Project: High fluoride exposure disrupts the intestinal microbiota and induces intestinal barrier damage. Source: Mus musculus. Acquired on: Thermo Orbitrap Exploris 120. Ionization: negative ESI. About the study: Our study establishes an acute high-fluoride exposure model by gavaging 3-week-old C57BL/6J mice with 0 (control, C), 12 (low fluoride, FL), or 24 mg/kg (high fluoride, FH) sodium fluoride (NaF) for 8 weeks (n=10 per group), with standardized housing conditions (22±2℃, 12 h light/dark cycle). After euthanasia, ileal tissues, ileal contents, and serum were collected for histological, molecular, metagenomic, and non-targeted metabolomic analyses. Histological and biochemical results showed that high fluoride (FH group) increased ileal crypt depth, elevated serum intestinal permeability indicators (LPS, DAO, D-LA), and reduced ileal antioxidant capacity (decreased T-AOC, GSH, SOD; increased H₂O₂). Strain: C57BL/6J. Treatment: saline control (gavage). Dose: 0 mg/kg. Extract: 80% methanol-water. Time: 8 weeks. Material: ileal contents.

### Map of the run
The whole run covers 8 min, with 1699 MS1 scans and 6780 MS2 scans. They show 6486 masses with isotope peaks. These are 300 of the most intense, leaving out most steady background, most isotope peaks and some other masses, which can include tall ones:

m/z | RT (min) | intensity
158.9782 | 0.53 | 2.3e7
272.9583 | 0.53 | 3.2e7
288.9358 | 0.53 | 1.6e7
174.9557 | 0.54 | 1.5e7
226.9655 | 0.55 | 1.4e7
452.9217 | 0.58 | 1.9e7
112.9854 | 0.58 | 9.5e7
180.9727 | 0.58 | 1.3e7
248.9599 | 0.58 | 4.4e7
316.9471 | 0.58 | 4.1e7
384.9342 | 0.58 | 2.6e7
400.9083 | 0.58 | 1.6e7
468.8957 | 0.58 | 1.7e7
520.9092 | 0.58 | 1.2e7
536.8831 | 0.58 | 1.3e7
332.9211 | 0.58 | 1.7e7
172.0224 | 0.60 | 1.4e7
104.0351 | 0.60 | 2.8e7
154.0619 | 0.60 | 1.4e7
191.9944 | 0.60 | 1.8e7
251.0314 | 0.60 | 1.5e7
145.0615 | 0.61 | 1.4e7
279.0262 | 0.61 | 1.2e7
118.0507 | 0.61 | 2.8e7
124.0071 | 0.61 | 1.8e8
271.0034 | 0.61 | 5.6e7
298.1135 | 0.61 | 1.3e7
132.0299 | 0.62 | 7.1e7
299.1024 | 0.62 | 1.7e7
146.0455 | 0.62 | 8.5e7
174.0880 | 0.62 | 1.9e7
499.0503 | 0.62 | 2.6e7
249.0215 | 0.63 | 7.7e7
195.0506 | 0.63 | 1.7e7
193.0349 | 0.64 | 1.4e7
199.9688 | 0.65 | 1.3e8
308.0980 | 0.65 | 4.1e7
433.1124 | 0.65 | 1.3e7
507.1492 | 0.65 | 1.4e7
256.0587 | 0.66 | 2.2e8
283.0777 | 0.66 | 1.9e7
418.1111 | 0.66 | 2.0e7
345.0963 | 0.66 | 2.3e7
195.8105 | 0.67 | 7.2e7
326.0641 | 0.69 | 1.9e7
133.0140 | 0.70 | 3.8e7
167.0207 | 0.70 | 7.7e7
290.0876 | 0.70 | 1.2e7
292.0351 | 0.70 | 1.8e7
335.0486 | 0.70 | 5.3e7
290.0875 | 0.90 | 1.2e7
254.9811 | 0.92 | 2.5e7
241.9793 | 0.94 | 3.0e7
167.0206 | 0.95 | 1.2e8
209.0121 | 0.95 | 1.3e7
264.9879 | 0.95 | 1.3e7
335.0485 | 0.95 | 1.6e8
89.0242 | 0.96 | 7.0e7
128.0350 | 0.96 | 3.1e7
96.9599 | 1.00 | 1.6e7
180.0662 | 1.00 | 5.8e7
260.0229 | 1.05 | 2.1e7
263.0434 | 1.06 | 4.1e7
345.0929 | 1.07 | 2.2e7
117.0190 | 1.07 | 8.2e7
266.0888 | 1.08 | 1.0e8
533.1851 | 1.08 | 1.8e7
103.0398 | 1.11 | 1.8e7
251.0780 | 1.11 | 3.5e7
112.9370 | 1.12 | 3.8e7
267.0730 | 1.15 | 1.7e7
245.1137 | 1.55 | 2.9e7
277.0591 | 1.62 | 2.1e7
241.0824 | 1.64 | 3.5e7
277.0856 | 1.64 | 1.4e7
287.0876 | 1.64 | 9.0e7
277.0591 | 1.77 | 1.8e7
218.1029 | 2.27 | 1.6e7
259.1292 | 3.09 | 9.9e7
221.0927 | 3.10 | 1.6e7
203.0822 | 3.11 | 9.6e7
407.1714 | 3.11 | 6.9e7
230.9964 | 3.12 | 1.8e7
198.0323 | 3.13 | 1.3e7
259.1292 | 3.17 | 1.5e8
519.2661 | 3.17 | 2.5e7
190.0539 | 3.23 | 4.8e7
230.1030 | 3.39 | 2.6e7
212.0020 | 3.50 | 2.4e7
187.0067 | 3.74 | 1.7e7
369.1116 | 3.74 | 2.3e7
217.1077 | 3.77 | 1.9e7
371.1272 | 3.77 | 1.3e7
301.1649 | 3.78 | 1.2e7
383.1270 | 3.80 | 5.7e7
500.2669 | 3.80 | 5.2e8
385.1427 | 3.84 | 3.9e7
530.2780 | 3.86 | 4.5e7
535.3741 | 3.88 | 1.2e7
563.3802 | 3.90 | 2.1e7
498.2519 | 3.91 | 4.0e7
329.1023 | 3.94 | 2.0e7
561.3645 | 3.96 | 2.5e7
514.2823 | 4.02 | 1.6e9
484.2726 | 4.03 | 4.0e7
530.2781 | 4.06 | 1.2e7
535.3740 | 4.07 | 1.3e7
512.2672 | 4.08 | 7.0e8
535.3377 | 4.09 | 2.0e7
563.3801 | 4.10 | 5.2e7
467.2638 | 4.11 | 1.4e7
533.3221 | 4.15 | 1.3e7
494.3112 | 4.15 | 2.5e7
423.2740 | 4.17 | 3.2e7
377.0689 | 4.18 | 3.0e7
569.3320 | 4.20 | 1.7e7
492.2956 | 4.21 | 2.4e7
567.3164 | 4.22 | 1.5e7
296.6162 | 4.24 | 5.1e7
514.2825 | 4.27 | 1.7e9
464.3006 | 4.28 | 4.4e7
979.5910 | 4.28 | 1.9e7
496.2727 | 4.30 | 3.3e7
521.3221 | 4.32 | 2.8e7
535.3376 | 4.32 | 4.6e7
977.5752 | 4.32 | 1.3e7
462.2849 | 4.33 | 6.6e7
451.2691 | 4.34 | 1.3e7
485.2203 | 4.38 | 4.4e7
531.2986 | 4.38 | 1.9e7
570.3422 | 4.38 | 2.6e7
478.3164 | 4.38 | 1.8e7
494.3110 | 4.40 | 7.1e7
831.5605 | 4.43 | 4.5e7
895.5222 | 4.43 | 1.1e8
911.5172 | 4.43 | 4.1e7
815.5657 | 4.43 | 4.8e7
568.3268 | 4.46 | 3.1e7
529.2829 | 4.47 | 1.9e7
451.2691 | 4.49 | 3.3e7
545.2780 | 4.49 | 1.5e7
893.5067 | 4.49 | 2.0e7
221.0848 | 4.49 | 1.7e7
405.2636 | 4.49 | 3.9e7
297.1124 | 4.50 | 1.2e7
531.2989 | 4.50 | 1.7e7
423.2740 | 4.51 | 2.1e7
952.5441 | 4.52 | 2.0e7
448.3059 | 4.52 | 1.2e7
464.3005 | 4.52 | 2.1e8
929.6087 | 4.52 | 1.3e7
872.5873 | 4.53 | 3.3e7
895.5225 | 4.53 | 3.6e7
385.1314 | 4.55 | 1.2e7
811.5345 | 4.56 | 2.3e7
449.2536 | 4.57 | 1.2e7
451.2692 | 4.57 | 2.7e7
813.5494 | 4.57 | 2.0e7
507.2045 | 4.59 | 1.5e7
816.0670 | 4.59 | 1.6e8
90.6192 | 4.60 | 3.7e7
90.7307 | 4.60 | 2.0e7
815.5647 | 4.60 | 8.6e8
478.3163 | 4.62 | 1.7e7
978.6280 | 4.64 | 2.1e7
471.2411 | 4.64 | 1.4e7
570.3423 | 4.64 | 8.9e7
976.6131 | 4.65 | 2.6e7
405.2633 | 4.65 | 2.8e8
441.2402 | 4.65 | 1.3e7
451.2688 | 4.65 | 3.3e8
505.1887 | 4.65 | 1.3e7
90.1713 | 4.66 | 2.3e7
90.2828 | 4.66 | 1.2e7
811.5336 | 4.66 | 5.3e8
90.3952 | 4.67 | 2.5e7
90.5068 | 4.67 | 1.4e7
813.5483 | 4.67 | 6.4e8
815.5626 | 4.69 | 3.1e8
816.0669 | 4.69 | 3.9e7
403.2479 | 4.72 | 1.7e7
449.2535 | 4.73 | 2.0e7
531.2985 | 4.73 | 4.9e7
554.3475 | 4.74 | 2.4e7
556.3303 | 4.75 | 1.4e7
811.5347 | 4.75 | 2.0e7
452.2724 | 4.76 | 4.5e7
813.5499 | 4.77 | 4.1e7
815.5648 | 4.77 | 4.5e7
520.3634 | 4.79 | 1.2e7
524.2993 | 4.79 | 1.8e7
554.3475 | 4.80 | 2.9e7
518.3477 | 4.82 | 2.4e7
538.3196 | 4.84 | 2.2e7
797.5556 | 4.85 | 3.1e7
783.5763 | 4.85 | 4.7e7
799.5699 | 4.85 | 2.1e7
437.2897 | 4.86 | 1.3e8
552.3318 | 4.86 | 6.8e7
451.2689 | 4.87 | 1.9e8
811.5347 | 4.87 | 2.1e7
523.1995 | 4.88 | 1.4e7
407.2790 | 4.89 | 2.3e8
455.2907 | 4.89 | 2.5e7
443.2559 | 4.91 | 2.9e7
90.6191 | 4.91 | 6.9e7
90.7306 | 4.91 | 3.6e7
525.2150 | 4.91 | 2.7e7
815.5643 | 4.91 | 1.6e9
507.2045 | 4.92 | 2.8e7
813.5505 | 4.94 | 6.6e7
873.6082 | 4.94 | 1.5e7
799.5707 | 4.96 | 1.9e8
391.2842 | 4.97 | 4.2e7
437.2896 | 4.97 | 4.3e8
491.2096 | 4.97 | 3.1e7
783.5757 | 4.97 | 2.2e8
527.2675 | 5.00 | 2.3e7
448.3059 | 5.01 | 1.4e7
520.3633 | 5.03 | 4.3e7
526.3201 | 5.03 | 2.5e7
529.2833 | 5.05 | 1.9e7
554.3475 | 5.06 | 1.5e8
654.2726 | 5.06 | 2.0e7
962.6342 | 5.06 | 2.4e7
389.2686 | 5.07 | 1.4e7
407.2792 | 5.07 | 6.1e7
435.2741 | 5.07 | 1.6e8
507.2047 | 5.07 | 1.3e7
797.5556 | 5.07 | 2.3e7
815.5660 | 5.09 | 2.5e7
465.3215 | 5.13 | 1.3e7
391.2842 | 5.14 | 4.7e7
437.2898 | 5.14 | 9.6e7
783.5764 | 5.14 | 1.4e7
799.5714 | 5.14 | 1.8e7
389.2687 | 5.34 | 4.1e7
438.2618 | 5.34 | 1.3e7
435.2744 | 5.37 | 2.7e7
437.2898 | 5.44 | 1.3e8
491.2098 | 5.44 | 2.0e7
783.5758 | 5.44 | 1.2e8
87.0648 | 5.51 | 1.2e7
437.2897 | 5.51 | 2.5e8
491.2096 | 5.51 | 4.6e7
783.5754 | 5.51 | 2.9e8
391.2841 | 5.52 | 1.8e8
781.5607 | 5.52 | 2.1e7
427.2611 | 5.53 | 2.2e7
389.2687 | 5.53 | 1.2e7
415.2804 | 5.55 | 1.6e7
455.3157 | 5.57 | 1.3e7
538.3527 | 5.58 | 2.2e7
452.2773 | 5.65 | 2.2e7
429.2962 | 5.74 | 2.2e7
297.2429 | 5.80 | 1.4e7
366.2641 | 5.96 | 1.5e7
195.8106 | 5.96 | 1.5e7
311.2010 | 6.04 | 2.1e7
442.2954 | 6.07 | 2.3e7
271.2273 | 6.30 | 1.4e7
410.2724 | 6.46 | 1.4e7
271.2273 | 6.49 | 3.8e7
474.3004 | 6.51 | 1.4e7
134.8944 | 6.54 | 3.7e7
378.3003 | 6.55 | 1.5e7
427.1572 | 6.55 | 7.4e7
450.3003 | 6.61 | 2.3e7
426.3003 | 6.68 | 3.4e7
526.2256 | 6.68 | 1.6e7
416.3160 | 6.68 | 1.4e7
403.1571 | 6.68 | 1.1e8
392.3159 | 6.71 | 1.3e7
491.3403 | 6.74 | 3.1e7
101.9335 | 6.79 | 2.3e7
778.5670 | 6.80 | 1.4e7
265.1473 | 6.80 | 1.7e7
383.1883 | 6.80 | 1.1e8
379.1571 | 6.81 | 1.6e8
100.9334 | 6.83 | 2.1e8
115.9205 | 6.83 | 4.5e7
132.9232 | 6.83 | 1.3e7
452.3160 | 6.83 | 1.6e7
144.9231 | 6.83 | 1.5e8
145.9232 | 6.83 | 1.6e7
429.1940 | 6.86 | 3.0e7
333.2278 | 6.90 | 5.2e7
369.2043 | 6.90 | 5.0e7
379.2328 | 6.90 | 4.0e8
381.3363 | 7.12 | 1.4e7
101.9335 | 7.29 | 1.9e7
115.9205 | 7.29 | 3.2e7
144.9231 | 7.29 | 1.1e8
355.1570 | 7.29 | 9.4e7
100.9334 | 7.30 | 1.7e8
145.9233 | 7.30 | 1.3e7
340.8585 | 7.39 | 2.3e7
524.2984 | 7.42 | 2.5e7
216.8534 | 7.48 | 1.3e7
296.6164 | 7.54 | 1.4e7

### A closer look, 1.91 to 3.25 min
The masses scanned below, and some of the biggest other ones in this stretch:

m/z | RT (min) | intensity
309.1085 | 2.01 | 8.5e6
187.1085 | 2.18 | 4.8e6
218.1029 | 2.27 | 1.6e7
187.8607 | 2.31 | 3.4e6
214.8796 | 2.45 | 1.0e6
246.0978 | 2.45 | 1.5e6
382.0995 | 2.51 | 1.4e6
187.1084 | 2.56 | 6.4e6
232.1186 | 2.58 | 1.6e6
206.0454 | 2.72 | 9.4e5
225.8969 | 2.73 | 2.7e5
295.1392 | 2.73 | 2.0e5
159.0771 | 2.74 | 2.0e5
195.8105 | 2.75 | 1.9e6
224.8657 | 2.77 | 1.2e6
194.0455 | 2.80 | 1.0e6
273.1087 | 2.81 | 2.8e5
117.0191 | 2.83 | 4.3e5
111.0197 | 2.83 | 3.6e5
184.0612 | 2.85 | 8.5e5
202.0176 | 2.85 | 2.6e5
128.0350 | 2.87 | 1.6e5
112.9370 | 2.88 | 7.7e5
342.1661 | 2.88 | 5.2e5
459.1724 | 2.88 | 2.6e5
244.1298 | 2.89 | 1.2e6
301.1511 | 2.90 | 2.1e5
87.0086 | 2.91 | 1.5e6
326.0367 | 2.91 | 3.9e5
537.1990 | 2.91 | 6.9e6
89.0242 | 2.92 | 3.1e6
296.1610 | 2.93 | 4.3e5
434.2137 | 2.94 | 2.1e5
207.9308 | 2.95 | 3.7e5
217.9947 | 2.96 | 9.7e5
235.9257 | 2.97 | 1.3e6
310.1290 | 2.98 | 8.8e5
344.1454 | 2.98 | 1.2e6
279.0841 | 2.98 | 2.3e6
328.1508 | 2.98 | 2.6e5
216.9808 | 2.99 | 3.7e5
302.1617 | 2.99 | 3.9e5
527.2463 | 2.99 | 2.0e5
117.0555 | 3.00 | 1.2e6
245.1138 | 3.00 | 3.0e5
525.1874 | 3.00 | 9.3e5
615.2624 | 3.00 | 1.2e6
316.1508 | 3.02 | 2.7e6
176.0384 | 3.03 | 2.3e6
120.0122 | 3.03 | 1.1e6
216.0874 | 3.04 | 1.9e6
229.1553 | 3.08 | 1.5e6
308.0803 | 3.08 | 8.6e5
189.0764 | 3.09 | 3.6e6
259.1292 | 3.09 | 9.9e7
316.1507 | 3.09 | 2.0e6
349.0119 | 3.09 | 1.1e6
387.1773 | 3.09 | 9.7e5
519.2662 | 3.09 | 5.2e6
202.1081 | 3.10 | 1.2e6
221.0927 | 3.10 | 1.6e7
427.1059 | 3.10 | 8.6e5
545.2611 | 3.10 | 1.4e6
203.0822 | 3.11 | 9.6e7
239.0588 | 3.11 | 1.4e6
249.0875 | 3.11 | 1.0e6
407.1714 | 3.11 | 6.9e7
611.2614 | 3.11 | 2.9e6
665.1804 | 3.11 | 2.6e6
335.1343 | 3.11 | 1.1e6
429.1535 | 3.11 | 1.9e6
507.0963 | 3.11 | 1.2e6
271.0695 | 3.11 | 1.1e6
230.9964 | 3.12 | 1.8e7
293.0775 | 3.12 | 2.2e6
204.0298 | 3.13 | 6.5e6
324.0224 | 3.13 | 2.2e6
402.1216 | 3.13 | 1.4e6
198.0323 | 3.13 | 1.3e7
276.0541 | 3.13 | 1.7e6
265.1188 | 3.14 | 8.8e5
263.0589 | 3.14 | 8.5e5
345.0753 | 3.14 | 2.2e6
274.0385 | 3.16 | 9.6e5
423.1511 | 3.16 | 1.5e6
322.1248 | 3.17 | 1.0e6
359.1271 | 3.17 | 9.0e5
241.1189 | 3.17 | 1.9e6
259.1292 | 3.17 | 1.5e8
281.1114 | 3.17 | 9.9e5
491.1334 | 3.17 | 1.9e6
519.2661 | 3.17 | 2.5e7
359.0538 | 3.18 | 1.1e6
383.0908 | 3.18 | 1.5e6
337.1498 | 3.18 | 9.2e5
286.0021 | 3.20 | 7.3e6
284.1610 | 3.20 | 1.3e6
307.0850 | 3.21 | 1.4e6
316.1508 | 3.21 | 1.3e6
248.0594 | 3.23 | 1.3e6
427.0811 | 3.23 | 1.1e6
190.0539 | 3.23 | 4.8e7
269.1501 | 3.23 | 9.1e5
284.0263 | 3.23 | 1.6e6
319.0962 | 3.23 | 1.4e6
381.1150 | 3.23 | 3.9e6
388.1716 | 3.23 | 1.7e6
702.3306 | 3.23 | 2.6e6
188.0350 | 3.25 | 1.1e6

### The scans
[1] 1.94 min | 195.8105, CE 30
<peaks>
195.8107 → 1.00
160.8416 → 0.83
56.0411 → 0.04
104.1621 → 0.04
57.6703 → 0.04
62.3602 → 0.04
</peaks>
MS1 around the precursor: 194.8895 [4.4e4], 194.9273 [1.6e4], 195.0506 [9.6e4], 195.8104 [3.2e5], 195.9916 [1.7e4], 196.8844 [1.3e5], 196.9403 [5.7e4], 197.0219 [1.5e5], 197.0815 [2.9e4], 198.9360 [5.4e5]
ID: Likely inorganic or metal-containing ion. A better scan would help confirm this. (p = 0.76)

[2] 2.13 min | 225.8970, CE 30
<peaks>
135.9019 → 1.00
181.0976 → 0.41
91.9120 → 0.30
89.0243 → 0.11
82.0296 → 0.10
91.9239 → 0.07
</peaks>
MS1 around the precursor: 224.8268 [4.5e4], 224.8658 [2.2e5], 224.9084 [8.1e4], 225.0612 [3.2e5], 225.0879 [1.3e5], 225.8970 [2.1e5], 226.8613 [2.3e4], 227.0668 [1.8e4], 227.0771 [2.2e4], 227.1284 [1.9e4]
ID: Likely inorganic or metal-containing ion. A better scan would help confirm this. (p = 0.78)

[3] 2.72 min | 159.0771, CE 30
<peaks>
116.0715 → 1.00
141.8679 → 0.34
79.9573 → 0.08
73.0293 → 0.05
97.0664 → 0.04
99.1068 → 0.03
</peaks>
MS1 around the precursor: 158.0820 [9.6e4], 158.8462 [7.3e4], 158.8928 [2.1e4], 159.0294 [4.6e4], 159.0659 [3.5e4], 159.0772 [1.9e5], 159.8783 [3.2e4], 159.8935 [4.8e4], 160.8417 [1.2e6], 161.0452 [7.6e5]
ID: C6H11N2O3-; most likely C6H12N2O3 as [M-H]-. No structure assigned. (p = 0.96).
Ranked candidates for C6H12N2O3 [M-H]-: N-carbamoyl-valine, CC(C)C(NC(N)=O)C(=O)O, p=0.33 | something else, p=0.67
Annotated peaks: m/z 116.0715 C5H10NO2- (HNCO lost) | m/z 73.0293 C3H5O2- (C3H6N2O lost)

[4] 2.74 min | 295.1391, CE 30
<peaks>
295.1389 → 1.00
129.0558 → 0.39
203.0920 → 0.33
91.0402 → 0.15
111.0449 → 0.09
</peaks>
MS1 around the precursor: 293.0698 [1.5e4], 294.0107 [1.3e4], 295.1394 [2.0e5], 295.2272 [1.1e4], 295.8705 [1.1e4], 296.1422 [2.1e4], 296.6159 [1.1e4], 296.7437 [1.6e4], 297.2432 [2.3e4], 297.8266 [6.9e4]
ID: Composition C12H23O8-; not identified further. (p = 0.98).
Annotated peaks: m/z 295.1389 C12H23O8- precursor | m/z 203.0920 C9H15O5- (C3H8O3 lost) | m/z 129.0558 C6H9O3- (C6H14O5 lost) | m/z 111.0449 C6H7O2- | m/z 91.0402 C3H7O3-

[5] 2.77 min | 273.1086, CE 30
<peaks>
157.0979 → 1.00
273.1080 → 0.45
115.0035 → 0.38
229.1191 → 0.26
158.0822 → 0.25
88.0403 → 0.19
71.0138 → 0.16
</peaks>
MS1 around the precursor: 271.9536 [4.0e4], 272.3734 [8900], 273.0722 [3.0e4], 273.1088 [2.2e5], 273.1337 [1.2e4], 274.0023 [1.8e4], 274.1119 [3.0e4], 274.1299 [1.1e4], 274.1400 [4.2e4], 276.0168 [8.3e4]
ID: Composition C11H17N2O6-; not identified further. (p = 1.00).
Annotated peaks: m/z 273.1080 C11H17N2O6- precursor | m/z 229.1191 C10H17N2O4- (CO2 lost) | m/z 158.0822 C7H12NO3- (C4H5NO3 lost) | m/z 157.0979 C7H13N2O2- (C4H4O4 lost) | m/z 115.0035 C4H3O4- (C7H14N2O2 lost) | m/z 88.0403 C3H6NO2- (C8H11NO4 lost) | m/z 71.0138 C3H3O2-

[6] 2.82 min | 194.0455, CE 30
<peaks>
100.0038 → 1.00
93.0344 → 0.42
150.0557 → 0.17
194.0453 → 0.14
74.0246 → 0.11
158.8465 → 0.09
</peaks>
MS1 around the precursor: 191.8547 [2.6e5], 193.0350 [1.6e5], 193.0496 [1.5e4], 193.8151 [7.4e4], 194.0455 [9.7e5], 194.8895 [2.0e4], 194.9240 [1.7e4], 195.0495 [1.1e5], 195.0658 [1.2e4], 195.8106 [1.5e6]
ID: [M-H]-, C9H9NO4, O=C(O)CNC(=O)c1ccc(O)cc1, 4-Hydroxyhippuric acid [level 2].
Annotated peaks: m/z 194.0453 C9H8NO4- precursor | m/z 150.0557 C8H8NO2- (CO2 lost) | m/z 100.0038 C3H2NO3- (C6H6O lost) | m/z 93.0344 C6H5O- from *c1ccc(O)cc1 | m/z 74.0246 C2H4NO2- glycinate

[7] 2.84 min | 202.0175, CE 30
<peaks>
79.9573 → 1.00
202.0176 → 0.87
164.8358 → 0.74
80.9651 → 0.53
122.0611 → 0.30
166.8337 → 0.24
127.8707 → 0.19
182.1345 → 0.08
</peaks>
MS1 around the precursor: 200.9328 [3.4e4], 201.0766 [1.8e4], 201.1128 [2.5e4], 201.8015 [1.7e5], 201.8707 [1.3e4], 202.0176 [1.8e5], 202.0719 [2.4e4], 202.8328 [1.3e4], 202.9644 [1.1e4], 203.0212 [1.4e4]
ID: C7H8NO4S-; most likely C7H9NO4S as [M-H]-. No structure assigned. (p = 0.99).
Annotated peaks: m/z 202.0176 C7H8NO4S- precursor | m/z 122.0611 C7H8NO- (SO3 lost) | m/z 80.9651 HO3S- (C7H7NO lost)

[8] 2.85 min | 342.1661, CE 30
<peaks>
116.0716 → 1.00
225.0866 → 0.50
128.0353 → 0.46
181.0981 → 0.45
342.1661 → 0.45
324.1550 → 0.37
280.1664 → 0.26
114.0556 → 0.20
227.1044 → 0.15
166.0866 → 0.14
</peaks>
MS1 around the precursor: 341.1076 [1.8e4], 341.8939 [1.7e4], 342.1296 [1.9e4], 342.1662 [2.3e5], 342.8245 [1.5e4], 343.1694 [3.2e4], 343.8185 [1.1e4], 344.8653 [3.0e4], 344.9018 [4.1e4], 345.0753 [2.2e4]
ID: Likely Pro-Glu-Val, CC(C)C(NC(=O)C(CCC(=O)O)NC(=O)C1CCCN1)C(=O)O or a close isomer (C15H25N3O6, [M-H]-). (p = 0.74). Class: Carboxylic acids and derivatives.
Annotated peaks: m/z 342.1661 C15H24N3O6- precursor | m/z 324.1550 C15H22N3O5- (H2O lost) | m/z 280.1664 C14H22N3O3- (CH2O3 lost) | m/z 181.0981 C9H13N2O2- (C6H11NO4 lost) | m/z 166.0866 C9H12NO2- (C6H12N2O4 lost) | m/z 128.0353 C5H6NO3- | m/z 116.0716 C5H10NO2- | m/z 114.0556 C5H8NO2-

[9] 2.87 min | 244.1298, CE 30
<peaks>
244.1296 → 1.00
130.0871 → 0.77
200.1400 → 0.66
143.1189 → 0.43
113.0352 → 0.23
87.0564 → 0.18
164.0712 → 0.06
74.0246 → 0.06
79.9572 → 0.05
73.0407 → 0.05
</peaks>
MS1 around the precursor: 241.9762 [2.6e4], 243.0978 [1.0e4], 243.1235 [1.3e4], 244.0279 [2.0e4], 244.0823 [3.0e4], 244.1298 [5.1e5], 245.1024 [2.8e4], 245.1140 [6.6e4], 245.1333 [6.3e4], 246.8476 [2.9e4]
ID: Composition C10H18N3O4-; not identified further. (p = 1.00). Class: Carboxylic acids and derivatives.
Annotated peaks: m/z 244.1296 C10H18N3O4- precursor | m/z 200.1400 C9H18N3O2- (CO2 lost) | m/z 164.0712 C9H10NO2- | m/z 143.1189 C7H15N2O- (C3H3NO3 lost) | m/z 130.0871 C6H12NO2- (C4H6N2O2 lost) | m/z 113.0352 C4H5N2O2- (C6H13NO2 lost) | m/z 87.0564 C3H7N2O- (C7H11NO3 lost) | m/z 74.0246 C2H4NO2- (C8H14N2O2 lost) | m/z 73.0407 C2H5N2O- (C8H13NO3 lost)

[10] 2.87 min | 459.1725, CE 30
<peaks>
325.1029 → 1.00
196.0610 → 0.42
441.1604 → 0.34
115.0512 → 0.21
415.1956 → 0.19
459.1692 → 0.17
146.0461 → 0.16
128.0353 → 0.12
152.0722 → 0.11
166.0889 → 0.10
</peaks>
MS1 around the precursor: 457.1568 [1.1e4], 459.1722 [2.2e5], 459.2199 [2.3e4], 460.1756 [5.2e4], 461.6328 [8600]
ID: C18H27N4O10-; most likely C18H28N4O10 as [M-H]-. No structure assigned. (p = 0.97).
Ranked candidates for C18H28N4O10 [M-H]-: CC(=O)NCC(=O)NC(CC(=O)O)C(=O)NC(C(=O)NC(CCC(=O)O)C(=O)O)C(C)C, p=0.44 | something else, p=0.56
Annotated peaks: m/z 459.1692 C18H27N4O10- precursor | m/z 325.1029 C14H17N2O7- (C4H10N2O3 lost) | m/z 196.0610 C9H10NO4- | m/z 152.0722 C8H10NO2- | m/z 146.0461 C5H8NO4- | m/z 128.0353 C5H6NO3- | m/z 115.0512 C4H7N2O2-

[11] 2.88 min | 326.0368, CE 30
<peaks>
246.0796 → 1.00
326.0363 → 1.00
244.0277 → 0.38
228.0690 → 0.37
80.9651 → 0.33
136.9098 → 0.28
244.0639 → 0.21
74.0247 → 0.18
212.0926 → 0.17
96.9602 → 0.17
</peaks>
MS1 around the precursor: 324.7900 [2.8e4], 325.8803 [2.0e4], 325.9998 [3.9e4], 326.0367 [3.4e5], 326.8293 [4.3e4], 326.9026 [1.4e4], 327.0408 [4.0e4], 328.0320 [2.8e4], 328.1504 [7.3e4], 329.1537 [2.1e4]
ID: C10H16NO7S2-; most likely C10H17NO7S2 as [M-H]-. No structure assigned. (p = 0.88).
Annotated peaks: m/z 326.0363 C10H16NO7S2- precursor | m/z 246.0796 C10H16NO4S- (SO3 lost) | m/z 244.0639 C10H14NO4S- (H2O3S lost) | m/z 244.0277 C9H10NO5S- | m/z 228.0690 C10H14NO3S- (H2O4S lost) | m/z 212.0926 C10H14NO4- (H2O3S2 lost) | m/z 96.9602 HO4S- | m/z 80.9651 HO3S- | m/z 74.0247 C2H4NO2-

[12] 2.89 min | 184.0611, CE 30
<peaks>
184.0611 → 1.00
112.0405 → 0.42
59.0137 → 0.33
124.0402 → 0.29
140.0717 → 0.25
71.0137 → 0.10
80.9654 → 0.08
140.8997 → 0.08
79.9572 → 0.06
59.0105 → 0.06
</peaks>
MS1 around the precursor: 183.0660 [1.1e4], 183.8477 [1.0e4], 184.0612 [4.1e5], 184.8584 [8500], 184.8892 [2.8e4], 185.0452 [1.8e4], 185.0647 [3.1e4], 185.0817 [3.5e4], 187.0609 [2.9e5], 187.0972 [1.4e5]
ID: Composition C8H10NO4-; not identified further. (p = 1.00).
Annotated peaks: m/z 184.0611 C8H10NO4- precursor | m/z 140.0717 C7H10NO2- (CO2 lost) | m/z 124.0402 C6H6NO2- (C2H4O2 lost) | m/z 112.0405 C5H6NO2- (C3H4O2 lost) | m/z 71.0137 C3H3O2- (C5H7NO2 lost) | m/z 59.0137 C2H3O2- (C6H7NO2 lost)

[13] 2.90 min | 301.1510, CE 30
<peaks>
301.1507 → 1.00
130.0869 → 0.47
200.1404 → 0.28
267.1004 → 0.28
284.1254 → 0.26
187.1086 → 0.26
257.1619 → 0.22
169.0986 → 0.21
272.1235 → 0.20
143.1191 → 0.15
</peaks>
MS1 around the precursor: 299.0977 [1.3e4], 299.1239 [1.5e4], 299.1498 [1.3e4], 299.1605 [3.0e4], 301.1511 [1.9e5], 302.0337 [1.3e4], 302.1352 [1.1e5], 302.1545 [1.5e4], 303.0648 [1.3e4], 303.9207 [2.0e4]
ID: C12H21N4O5-; most likely C12H22N4O5 as [M-H]-. No structure assigned. (p = 0.98). Class: Polypeptides.
Annotated peaks: m/z 301.1507 C12H21N4O5- precursor | m/z 284.1254 C12H18N3O5- (NH3 lost) | m/z 257.1619 C11H21N4O3- (CO2 lost) | m/z 200.1404 C9H18N3O2- (C3H3NO3 lost) | m/z 187.1086 C8H15N2O3- (C4H6N2O2 lost) | m/z 169.0986 C8H13N2O2- (C4H8N2O3 lost) | m/z 143.1191 C7H15N2O- (C5H6N2O4 lost) | m/z 130.0869 C6H12NO2- (C6H9N3O3 lost)

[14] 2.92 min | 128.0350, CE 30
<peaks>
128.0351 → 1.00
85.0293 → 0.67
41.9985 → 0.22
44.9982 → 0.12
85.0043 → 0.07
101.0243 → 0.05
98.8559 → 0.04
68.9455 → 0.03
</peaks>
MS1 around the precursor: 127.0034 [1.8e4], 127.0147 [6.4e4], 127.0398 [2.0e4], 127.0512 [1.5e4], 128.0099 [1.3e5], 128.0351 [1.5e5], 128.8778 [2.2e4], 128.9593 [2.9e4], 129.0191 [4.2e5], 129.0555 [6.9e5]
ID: Composition C5H6NO3-; not identified further. Possibly formed in the source. (p = 1.00).
Annotated peaks: m/z 128.0351 C5H6NO3- precursor | m/z 101.0243 C4H5O3- (HCN lost) | m/z 85.0293 C4H5O2- (HNCO lost) | m/z 44.9982 CHO2- (C4H5NO lost) | m/z 41.9985 CNO- (C4H6O2 lost)

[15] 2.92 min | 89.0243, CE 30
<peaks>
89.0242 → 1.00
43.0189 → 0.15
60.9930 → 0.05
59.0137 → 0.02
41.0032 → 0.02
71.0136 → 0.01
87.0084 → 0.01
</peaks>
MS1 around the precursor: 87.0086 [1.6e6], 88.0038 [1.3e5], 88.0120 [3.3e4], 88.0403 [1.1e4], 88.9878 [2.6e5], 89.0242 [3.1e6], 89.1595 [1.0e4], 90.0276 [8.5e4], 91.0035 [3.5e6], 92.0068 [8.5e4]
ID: Composition C3H5O3-; not identified further. (p = 1.00).
Annotated peaks: m/z 89.0242 C3H5O3- precursor | m/z 71.0136 C3H3O2- (H2O lost) | m/z 60.9930 CHO3- (C2H4 lost) | m/z 59.0137 C2H3O2- (CH2O lost) | m/z 43.0189 C2H3O- (CH2O2 lost) | m/z 41.0032 C2HO- (CH4O2 lost)

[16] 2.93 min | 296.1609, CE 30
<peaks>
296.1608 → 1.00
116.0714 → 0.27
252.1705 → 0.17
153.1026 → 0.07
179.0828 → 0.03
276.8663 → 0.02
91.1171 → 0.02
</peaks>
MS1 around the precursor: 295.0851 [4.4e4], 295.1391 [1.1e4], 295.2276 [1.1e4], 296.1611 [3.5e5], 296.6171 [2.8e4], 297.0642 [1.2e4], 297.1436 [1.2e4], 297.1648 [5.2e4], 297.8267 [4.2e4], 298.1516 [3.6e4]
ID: C14H22N3O4-; most likely C14H23N3O4 as [M-H]-. No structure assigned. (p = 1.00). Class: Carboxylic acids and derivatives.
Annotated peaks: m/z 296.1608 C14H22N3O4- precursor | m/z 252.1705 C13H22N3O2- (CO2 lost) | m/z 179.0828 C9H11N2O2- (C5H11NO2 lost) | m/z 153.1026 C8H13N2O- (C6H9NO3 lost) | m/z 116.0714 C5H10NO2- (C9H12N2O2 lost)

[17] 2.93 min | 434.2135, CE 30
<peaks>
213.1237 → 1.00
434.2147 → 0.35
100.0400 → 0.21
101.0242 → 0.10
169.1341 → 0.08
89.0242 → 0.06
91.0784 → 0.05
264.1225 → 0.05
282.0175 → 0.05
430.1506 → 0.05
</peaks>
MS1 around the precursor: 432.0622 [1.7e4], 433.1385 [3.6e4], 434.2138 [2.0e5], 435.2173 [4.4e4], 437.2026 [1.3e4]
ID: C18H32N3O9-; most likely C18H33N3O9 as [M-H]-. No structure assigned. (p = 0.95). Class: Organooxygen compounds.
Ranked candidates for C18H33N3O9 [M-H]-: CC(=O)NC1C(OC(C)C(N)C(=O)NC(CC(C)C)C(=O)O)OC(CO)C(O)C1O (in silico), p=0.04 | CCC(C)C(NC(=O)C(N)C(C)OC1OC(CO)C(O)C(O)C1NC(C)=O)C(=O)O (in silico), p=0.04 | CC(=O)NC1C(OC(C)C(NC(=O)C(N)CC(C)C)C(=O)O)OC(CO)C(O)C1O (in silico), p=0.03 | something else, p=0.89
Annotated peaks: m/z 434.2147 C18H32N3O9- precursor | m/z 213.1237 C10H17N2O3- | m/z 169.1341 C9H17N2O- | m/z 101.0242 C4H5O3- | m/z 100.0400 C4H6NO2- | m/z 89.0242 C3H5O3-

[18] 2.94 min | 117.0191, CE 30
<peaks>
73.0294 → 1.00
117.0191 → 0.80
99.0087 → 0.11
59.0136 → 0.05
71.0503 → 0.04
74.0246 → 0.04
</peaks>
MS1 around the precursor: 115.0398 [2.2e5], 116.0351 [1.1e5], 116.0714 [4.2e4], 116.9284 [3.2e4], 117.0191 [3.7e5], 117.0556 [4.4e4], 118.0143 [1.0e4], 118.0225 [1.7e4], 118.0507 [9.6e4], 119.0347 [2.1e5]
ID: Composition C4H5O4-; not identified further. (p = 1.00).
Annotated peaks: m/z 117.0191 C4H5O4- precursor | m/z 99.0087 C4H3O3- (H2O lost) | m/z 73.0294 C3H5O2- (CO2 lost) | m/z 59.0136 C2H3O2- (C2H2O2 lost)

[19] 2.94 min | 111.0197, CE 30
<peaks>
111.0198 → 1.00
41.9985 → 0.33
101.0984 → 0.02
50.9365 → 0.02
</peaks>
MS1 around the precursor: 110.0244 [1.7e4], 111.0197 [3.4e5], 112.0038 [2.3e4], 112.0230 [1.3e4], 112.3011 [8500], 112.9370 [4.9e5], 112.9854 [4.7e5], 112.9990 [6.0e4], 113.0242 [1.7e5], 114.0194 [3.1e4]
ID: Composition C4H3N2O2-; not identified further. Possibly formed in the source. (p = 1.00).
Annotated peaks: m/z 111.0198 C4H3N2O2- precursor | m/z 41.9985 CNO- (C3H3NO lost)

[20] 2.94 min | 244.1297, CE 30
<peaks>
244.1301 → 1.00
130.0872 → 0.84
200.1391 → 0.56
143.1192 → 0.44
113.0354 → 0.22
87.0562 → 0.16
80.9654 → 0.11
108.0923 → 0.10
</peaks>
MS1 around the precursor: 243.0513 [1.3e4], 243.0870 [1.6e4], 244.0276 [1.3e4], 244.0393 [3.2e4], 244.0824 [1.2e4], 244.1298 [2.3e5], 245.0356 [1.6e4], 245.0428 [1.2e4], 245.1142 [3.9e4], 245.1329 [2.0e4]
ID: Composition C10H18N3O4-; not identified further. (p = 1.00). Class: Carboxylic acids and derivatives.
Annotated peaks: m/z 244.1301 C10H18N3O4- precursor | m/z 200.1391 C9H18N3O2- (CO2 lost) | m/z 143.1192 C7H15N2O- (C3H3NO3 lost) | m/z 130.0872 C6H12NO2- (C4H6N2O2 lost) | m/z 113.0354 C4H5N2O2- (C6H13NO2 lost) | m/z 87.0562 C3H7N2O- (C7H11NO3 lost)

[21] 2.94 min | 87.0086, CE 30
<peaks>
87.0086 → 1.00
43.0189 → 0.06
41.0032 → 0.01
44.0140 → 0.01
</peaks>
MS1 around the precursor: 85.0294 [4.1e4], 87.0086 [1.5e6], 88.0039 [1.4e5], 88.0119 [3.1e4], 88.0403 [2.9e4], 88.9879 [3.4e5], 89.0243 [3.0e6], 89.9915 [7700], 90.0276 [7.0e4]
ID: Composition C3H3O3-; not identified further. (p = 1.00).
Annotated peaks: m/z 87.0086 C3H3O3- precursor | m/z 43.0189 C2H3O- (CO2 lost) | m/z 41.0032 C2HO- (CH2O2 lost)

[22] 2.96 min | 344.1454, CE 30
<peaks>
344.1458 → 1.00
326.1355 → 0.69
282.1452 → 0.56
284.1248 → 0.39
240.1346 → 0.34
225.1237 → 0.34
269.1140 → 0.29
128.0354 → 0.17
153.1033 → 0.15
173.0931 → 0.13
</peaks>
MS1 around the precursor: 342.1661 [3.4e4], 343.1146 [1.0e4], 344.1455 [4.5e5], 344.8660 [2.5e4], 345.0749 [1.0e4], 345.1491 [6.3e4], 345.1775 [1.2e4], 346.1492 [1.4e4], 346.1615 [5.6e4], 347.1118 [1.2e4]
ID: Composition C14H22N3O7-; not identified further. (p = 0.98).
Annotated peaks: m/z 344.1458 C14H22N3O7- precursor | m/z 326.1355 C14H20N3O6- (H2O lost) | m/z 284.1248 C12H18N3O5- (C2H4O2 lost) | m/z 282.1452 C13H20N3O4- (CH2O3 lost) | m/z 269.1140 C12H17N2O5- (C2H5NO2 lost) | m/z 240.1346 C11H18N3O3- (C3H4O4 lost) | m/z 225.1237 C11H17N2O3- (C3H5NO4 lost) | m/z 173.0931 C7H13N2O3- (C7H9NO4 lost) | m/z 153.1033 C8H13N2O- (C6H9NO6 lost) | m/z 128.0354 C5H6NO3-

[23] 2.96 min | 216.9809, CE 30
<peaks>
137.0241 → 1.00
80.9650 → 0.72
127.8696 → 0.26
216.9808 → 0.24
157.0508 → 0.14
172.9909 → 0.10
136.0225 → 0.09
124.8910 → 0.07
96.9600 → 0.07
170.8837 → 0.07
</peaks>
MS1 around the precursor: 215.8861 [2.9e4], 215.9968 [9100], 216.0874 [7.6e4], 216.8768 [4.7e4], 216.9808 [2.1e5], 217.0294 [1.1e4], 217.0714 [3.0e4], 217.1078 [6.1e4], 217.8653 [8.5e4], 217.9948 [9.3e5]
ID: C7H5O6S-; most likely C7H6O6S as [M-H]-. No structure assigned. (p = 0.96). Class: Organic sulfuric acids and derivatives.
Annotated peaks: m/z 216.9808 C7H5O6S- precursor | m/z 172.9909 C6H5O4S- (CO2 lost) | m/z 137.0241 C7H5O3- (SO3 lost) | m/z 96.9600 HO4S- (C7H4O2 lost) | m/z 80.9650 HO3S- (C7H4O3 lost)

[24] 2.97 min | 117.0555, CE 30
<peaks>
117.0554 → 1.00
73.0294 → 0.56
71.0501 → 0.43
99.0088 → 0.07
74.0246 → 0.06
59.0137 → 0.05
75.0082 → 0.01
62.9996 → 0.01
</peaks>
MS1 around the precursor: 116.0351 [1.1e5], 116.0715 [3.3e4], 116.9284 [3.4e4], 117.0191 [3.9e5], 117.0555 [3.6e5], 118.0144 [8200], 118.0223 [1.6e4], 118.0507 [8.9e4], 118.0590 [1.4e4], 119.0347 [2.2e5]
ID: Composition C5H9O3-; not identified further. (p = 1.00).
Annotated peaks: m/z 117.0554 C5H9O3- precursor | m/z 73.0294 C3H5O2- (C2H4O lost) | m/z 71.0501 C4H7O- (CH2O2 lost) | m/z 59.0137 C2H3O2- (C3H6O lost)

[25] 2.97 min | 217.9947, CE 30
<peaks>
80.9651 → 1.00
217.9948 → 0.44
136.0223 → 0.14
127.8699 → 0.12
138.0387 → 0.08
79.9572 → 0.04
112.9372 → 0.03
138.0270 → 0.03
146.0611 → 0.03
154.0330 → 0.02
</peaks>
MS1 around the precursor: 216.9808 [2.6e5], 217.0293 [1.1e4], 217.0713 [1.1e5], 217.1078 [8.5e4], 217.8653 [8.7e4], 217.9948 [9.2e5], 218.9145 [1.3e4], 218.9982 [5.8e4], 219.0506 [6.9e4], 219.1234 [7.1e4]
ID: C7H8NO3S2-; most likely C7H9NO3S2 as [M-H]-. No structure assigned. (p = 0.99).
Ranked candidates for C7H9NO3S2 [M-H]-: 1-amino-2-(sulfosulfanylmethyl)benzene, Nc1ccccc1CSS(=O)(=O)O, p=0.24 | 1-amino-4-(sulfosulfanylmethyl)benzene, Nc1ccc(CSS(=O)(=O)O)cc1, p=0.15 | something else, p=0.61
Annotated peaks: m/z 217.9948 C7H8NO3S2- precursor | m/z 138.0387 C7H8NS- (SO3 lost) | m/z 136.0223 C7H6NS- (H2O3S lost) | m/z 80.9651 HO3S- (C7H7NS lost)

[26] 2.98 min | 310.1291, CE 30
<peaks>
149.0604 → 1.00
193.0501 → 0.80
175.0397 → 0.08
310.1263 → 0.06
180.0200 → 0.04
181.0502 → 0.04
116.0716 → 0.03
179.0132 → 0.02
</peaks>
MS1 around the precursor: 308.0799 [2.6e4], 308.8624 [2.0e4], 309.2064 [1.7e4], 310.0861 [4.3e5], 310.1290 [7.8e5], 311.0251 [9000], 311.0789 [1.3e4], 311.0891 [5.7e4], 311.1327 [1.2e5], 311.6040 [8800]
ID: C15H20NO6-; most likely C15H21NO6 as [M-H]-. No structure assigned. (p = 0.71).
Annotated peaks: m/z 310.1263 C15H20NO6- precursor | m/z 193.0501 C10H9O4- (C5H11NO2 lost) | m/z 175.0397 C10H7O3- (C5H13NO3 lost) | m/z 149.0604 C9H9O2- (C6H11NO4 lost)

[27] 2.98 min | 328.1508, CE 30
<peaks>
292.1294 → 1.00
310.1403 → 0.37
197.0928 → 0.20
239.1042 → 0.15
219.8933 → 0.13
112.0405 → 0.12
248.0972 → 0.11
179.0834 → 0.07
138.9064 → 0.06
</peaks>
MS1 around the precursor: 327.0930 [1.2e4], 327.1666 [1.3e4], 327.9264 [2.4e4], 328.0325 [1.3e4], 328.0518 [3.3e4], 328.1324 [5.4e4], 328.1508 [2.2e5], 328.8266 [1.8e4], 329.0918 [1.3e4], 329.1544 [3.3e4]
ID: C14H22N3O6-; most likely C14H23N3O6 as [M-H]-. No structure assigned. (p = 0.83).
Annotated peaks: m/z 310.1403 C14H20N3O5- (H2O lost) | m/z 292.1294 C14H18N3O4- (2 H2O lost) | m/z 239.1042 C11H15N2O4- (C3H7NO2 lost) | m/z 197.0928 C9H13N2O3- (C5H9NO3 lost) | m/z 112.0405 C5H6NO2-

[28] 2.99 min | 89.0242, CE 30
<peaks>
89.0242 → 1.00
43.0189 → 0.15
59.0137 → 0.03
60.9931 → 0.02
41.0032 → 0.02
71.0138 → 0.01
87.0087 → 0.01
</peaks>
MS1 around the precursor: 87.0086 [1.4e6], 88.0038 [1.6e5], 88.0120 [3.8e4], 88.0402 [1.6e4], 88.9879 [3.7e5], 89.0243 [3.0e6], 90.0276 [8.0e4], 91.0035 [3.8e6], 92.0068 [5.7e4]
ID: Composition C3H5O3-; not identified further. Possibly formed in the source. (p = 1.00).
Annotated peaks: m/z 89.0242 C3H5O3- precursor | m/z 71.0138 C3H3O2- (H2O lost) | m/z 60.9931 CHO3- (C2H4 lost) | m/z 59.0137 C2H3O2- (CH2O lost) | m/z 43.0189 C2H3O- (CH2O2 lost) | m/z 41.0032 C2HO- (CH4O2 lost)

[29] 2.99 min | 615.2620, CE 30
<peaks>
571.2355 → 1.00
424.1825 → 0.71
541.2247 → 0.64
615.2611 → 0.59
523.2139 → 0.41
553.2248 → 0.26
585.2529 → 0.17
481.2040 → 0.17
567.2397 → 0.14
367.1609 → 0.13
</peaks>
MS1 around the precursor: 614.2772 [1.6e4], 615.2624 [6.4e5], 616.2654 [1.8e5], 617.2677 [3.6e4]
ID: Composition C25H39N6O12-; not identified further. (p = 0.98).
Annotated peaks: m/z 615.2611 C25H39N6O12- precursor | m/z 585.2529 C24H37N6O11- (CH2O lost) | m/z 571.2355 C23H35N6O11- (C2H4O lost) | m/z 567.2397 C24H35N6O10- (CH4O2 lost) | m/z 553.2248 C23H33N6O10- (C2H6O2 lost) | m/z 541.2247 C22H33N6O10- (C3H6O2 lost) | m/z 523.2139 C22H31N6O9- (C3H8O3 lost)

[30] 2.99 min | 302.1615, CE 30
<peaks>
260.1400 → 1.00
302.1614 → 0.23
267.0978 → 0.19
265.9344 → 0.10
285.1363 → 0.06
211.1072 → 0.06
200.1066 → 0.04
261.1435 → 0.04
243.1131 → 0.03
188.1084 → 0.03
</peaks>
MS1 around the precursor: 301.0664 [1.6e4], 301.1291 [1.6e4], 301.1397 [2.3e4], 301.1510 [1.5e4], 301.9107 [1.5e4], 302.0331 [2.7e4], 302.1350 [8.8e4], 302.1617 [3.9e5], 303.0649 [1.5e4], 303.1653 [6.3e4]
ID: [M-H]- of C15H21N5O2; a weak lead is N=C(N)NCCCC1NC(=O)C(Cc2ccccc2)NC1=O or something close to it. (p = 0.56).
Annotated peaks: m/z 302.1614 C15H20N5O2- precursor | m/z 260.1400 C14H18N3O2- (CH2N2 lost)

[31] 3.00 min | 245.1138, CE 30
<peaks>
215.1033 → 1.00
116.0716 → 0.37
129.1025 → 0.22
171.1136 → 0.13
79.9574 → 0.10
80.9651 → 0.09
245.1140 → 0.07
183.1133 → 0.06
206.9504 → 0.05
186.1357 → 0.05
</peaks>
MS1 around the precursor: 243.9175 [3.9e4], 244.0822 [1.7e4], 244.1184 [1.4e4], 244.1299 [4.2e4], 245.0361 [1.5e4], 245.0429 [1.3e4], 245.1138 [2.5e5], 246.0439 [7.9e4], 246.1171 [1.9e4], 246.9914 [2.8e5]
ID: C10H17N2O5-; most likely C10H18N2O5 as [M-H]-. No structure assigned. (p = 0.95). Class: Carboxylic acids and derivatives.
Ranked candidates for C10H18N2O5 [M-H]-: CC(=O)NC(CO)C(=O)NC(C(=O)O)C(C)C (in silico), p=0.19 | something else, p=0.81
Annotated peaks: m/z 245.1140 C10H17N2O5- precursor | m/z 215.1033 C9H15N2O4- (CH2O lost) | m/z 183.1133 C9H15N2O2- (CH2O3 lost) | m/z 171.1136 C8H15N2O2- (C2H2O3 lost) | m/z 129.1025 C6H13N2O- (C4H4O4 lost) | m/z 116.0716 C5H10NO2- (C5H7NO3 lost)

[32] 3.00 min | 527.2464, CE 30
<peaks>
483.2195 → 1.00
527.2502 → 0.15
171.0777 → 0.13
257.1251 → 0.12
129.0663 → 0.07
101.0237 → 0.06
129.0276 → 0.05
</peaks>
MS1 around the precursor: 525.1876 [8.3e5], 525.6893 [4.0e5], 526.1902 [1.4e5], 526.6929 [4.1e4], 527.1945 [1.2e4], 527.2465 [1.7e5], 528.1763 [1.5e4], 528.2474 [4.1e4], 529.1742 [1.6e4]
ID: C22H35N6O9-; most likely C22H36N6O9 as [M-H]-. No structure assigned. (p = 0.97). Class: Polypeptides.
Annotated peaks: m/z 527.2502 C22H35N6O9- precursor | m/z 483.2195 C20H31N6O8- (C2H4O lost) | m/z 257.1251 C10H17N4O4- | m/z 171.0777 C7H11N2O3- | m/z 129.0663 C5H9N2O2- | m/z 101.0237 C4H5O3-

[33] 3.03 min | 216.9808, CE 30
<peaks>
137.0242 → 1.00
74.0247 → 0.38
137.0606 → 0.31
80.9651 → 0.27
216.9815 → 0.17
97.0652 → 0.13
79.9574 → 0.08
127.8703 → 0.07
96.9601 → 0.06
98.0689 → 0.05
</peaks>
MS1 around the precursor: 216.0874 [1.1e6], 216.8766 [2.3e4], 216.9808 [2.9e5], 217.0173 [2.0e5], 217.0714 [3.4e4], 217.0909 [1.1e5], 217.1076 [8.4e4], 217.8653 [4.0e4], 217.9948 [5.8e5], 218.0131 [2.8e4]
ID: C7H5O6S-; most likely C7H6O6S as [M-H]-. No structure assigned. (p = 0.99). Class: Organic sulfuric acids and derivatives.
Annotated peaks: m/z 216.9815 C7H5O6S- precursor | m/z 137.0242 C7H5O3- (SO3 lost) | m/z 96.9601 HO4S- (C7H4O2 lost) | m/z 80.9651 HO3S- (C7H4O3 lost)

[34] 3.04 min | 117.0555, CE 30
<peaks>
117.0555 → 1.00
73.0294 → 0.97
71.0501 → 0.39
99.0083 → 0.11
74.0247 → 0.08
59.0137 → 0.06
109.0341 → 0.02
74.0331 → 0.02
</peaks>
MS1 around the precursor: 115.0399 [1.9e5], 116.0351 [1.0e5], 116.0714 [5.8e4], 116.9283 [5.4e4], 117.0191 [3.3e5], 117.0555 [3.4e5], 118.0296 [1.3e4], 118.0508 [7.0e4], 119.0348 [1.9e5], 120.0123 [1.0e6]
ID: Composition C5H9O3-; not identified further. (p = 1.00).
Annotated peaks: m/z 117.0555 C5H9O3- precursor | m/z 73.0294 C3H5O2- (C2H4O lost) | m/z 71.0501 C4H7O- (CH2O2 lost) | m/z 59.0137 C2H3O2- (C3H6O lost)

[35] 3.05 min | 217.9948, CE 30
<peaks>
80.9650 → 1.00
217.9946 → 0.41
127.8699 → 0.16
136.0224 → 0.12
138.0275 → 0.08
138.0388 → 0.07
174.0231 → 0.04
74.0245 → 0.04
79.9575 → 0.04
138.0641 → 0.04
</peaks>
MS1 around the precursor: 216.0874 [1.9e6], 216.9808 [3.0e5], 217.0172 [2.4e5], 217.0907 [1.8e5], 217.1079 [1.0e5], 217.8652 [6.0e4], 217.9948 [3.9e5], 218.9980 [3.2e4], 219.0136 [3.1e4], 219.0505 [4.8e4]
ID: C7H8NO3S2-; most likely C7H9NO3S2 as [M-H]-. No structure assigned. (p = 0.98).
Ranked candidates for C7H9NO3S2 [M-H]-: 1-amino-2-(sulfosulfanylmethyl)benzene, Nc1ccccc1CSS(=O)(=O)O, p=0.24 | 1-amino-4-(sulfosulfanylmethyl)benzene, Nc1ccc(CSS(=O)(=O)O)cc1, p=0.15 | something else, p=0.61
Annotated peaks: m/z 217.9946 C7H8NO3S2- precursor | m/z 174.0231 C6H8NO3S- (CS lost) | m/z 138.0388 C7H8NS- (SO3 lost) | m/z 136.0224 C7H6NS- (H2O3S lost) | m/z 80.9650 HO3S- (C7H7NS lost)

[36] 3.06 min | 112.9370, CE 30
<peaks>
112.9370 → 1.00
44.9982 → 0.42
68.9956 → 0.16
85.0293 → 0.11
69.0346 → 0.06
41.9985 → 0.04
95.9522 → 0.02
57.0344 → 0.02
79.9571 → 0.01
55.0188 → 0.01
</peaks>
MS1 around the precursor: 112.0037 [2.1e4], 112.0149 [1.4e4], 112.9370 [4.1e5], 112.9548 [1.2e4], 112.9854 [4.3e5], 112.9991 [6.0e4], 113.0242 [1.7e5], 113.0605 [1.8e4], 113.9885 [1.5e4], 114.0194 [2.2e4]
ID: No confident match or formula. The spectrum may be mixed.

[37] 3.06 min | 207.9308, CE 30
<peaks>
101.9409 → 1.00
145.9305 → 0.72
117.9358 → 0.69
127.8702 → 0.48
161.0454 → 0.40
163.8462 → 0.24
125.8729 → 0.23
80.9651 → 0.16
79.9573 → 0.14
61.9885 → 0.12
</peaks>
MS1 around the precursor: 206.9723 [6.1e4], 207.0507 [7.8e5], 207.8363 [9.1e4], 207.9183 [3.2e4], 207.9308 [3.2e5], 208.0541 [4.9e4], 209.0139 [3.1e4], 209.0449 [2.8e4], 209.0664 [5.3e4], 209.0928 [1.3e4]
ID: Likely inorganic or metal-containing ion. (p = 0.80)

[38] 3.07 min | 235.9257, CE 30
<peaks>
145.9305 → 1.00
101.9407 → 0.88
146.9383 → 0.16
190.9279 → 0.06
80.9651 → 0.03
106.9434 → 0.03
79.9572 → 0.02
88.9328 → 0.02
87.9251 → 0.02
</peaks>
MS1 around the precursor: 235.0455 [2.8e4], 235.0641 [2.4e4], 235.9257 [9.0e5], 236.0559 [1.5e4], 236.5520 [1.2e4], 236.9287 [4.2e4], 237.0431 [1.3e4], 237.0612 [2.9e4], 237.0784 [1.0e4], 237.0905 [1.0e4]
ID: Likely inorganic or metal-containing ion. (p = 0.80)

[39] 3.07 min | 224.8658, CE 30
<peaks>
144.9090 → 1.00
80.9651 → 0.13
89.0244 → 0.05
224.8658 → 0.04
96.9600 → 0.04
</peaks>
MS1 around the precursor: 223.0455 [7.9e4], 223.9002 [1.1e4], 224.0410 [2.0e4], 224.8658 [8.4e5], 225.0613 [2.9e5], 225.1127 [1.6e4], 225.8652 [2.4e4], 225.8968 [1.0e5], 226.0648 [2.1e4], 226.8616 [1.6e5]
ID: Likely inorganic or metal-containing ion. (p = 0.80)

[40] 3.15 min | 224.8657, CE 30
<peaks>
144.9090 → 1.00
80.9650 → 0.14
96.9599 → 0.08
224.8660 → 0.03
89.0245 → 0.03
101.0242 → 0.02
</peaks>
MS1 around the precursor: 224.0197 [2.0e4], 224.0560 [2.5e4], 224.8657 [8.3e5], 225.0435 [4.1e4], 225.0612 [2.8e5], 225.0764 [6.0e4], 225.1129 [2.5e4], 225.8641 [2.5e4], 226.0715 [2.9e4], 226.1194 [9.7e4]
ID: Likely inorganic or metal-containing ion. (p = 0.80)

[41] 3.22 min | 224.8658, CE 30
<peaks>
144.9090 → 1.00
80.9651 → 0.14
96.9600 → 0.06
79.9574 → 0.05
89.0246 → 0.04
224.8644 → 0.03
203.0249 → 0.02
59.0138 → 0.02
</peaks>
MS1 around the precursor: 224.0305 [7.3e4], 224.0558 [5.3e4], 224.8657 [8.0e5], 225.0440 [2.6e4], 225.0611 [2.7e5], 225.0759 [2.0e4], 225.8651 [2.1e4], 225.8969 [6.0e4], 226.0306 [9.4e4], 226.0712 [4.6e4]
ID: Likely inorganic or metal-containing ion. (p = 0.80)

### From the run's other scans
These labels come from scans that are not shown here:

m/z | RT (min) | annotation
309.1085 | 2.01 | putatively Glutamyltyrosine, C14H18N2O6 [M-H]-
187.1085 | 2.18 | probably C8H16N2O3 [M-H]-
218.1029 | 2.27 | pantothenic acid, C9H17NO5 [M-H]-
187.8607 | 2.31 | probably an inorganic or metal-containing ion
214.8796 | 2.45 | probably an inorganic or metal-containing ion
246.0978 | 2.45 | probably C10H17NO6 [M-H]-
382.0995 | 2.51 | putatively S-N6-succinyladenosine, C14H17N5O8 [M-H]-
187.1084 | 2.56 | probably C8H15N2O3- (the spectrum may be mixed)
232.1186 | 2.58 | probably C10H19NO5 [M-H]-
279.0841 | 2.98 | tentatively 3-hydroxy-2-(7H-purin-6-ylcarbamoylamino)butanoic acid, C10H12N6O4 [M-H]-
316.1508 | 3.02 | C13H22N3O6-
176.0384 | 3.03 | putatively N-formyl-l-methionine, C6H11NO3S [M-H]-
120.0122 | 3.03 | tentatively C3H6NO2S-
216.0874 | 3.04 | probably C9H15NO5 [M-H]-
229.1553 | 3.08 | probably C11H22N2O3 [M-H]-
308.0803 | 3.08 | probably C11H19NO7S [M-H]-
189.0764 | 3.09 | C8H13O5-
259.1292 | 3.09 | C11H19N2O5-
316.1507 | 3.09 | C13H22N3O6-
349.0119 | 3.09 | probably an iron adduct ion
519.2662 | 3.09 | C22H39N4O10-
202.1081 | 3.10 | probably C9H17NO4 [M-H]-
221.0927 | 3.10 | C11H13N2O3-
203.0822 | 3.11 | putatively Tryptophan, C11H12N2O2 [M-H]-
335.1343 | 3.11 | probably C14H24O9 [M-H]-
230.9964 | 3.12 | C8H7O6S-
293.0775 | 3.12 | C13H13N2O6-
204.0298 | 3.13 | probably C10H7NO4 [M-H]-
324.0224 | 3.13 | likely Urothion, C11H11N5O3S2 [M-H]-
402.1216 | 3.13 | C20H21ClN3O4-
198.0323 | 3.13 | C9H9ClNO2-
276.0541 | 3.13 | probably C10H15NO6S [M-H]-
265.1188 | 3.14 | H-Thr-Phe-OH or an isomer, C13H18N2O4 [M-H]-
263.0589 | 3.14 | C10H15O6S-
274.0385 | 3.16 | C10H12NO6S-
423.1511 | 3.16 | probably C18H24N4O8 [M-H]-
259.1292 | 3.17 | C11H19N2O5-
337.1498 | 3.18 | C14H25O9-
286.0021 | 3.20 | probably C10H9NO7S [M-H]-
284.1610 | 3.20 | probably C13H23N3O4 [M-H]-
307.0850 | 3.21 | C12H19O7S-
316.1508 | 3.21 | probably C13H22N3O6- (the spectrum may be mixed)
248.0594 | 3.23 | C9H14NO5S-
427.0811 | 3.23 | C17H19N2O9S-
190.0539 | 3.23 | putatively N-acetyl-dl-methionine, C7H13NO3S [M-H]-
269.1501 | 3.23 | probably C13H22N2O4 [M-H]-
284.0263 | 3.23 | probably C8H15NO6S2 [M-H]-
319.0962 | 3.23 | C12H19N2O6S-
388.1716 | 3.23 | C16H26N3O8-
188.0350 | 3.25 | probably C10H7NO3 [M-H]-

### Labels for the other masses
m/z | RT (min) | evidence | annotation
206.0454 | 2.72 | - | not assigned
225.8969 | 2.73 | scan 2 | probably an inorganic or metal-containing ion
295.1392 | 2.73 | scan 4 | C12H23O8-
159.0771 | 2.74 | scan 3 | probably C6H12N2O3 [M-H]-
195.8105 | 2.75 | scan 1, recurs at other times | probably an inorganic or metal-containing ion (perhaps background, or a peak's tail)
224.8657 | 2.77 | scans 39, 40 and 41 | probably an inorganic or metal-containing ion
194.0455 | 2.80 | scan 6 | putatively 4-Hydroxyhippuric acid, C9H9NO4 [M-H]-
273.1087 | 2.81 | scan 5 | C11H17N2O6-
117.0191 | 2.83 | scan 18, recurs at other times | C4H5O4- (perhaps background, or a peak's tail)
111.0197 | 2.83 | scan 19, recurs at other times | C4H3N2O2- (perhaps background, or a peak's tail)
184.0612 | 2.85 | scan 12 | C8H10NO4-
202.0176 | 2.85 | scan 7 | probably C7H9NO4S [M-H]-
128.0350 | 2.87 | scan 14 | C5H6NO3-
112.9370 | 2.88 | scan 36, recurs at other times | not assigned (perhaps background, or a peak's tail)
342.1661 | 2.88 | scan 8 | likely Pro-Glu-Val or an isomer, C15H25N3O6 [M-H]-
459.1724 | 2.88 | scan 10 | probably C18H28N4O10 [M-H]-
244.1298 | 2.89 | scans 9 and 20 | C10H18N3O4-
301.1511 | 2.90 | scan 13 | probably C12H22N4O5 [M-H]-
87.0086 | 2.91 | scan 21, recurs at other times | C3H3O3- (perhaps background, or a peak's tail)
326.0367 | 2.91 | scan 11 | probably C10H17NO7S2 [M-H]-
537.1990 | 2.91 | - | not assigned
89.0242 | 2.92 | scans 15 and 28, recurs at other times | C3H5O3- (perhaps background, or a peak's tail)
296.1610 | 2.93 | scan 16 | probably C14H23N3O4 [M-H]-
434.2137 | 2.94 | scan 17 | probably C18H33N3O9 [M-H]-
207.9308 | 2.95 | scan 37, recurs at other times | probably an inorganic or metal-containing ion (perhaps background, or a peak's tail)
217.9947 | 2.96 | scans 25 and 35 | probably C7H9NO3S2 [M-H]-
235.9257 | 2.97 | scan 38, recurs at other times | probably an inorganic or metal-containing ion (perhaps background, or a peak's tail)
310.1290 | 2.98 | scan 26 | probably C15H21NO6 [M-H]-
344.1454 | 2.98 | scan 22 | C14H22N3O7-
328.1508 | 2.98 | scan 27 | probably C14H23N3O6 [M-H]-
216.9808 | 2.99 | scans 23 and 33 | probably C7H6O6S [M-H]-
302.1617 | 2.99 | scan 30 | tentatively N=C(N)NCCCC1NC(=O)C(Cc2ccccc2)NC1=O or an isomer, C15H21N5O2 [M-H]-
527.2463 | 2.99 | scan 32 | probably C22H36N6O9 [M-H]-
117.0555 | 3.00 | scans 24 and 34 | C5H9O3-
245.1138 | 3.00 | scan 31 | probably C10H18N2O5 [M-H]-
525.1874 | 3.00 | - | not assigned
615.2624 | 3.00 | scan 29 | C25H39N6O12-
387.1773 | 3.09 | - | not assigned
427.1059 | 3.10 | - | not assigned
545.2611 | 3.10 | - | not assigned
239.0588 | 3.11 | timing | probably [M+Cl]- of the molecule that gives 203.0822 (putatively Tryptophan)
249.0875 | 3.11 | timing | probably [M+HCOO]- of the molecule that gives 203.0822 (putatively Tryptophan)
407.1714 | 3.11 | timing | probably [2M-H]- of the molecule that gives 203.0822 (putatively Tryptophan)
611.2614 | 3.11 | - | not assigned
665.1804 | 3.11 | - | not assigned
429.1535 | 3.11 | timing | probably [2M+Na-2H]- of the molecule that gives 203.0822 (putatively Tryptophan)
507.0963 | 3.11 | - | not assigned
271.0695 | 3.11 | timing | probably [M-H+HCOONa]- of the molecule that gives 203.0822 (putatively Tryptophan)
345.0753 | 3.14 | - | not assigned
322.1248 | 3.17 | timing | probably [M+NO3]- of the molecule that gives 259.1292 (C11H20N2O5)
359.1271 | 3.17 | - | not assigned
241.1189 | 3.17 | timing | probably [M-H-H2O]- of the molecule that gives 259.1292 (C11H20N2O5)
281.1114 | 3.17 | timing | probably [M+Na-2H]- of the molecule that gives 259.1292 (C11H20N2O5)
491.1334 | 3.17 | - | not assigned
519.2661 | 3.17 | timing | probably [2M-H]- of the molecule that gives 259.1292 (C11H20N2O5)
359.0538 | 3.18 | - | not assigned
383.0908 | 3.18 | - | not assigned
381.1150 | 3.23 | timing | probably [2M-H]- of the molecule that gives 190.0539 (putatively N-acetyl-dl-methionine)
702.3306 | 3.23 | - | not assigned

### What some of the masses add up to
- At 3.11 min, 6 masses probably come from one molecule, putatively Tryptophan (C11H12N2O2): 203.0822 [M-H]-, 249.0875 [M+HCOO]-, 239.0588 [M+Cl]-, 271.0695 [M-H+HCOONa]-, 407.1714 [2M-H]- and 429.1535 [2M+Na-2H]-.
- At 3.17 min, 5 masses probably come from one molecule, C11H20N2O5: 259.1292 [M-H]-, 322.1248 [M+NO3]-, 281.1114 [M+Na-2H]-, 241.1189 [M-H-H2O]- and 519.2661 [2M-H]-.
- At 3.23 min, 2 masses probably come from one molecule, putatively N-acetyl-dl-methionine (C7H13NO3S): 190.0539 [M-H]- and 381.1150 [2M-H]-.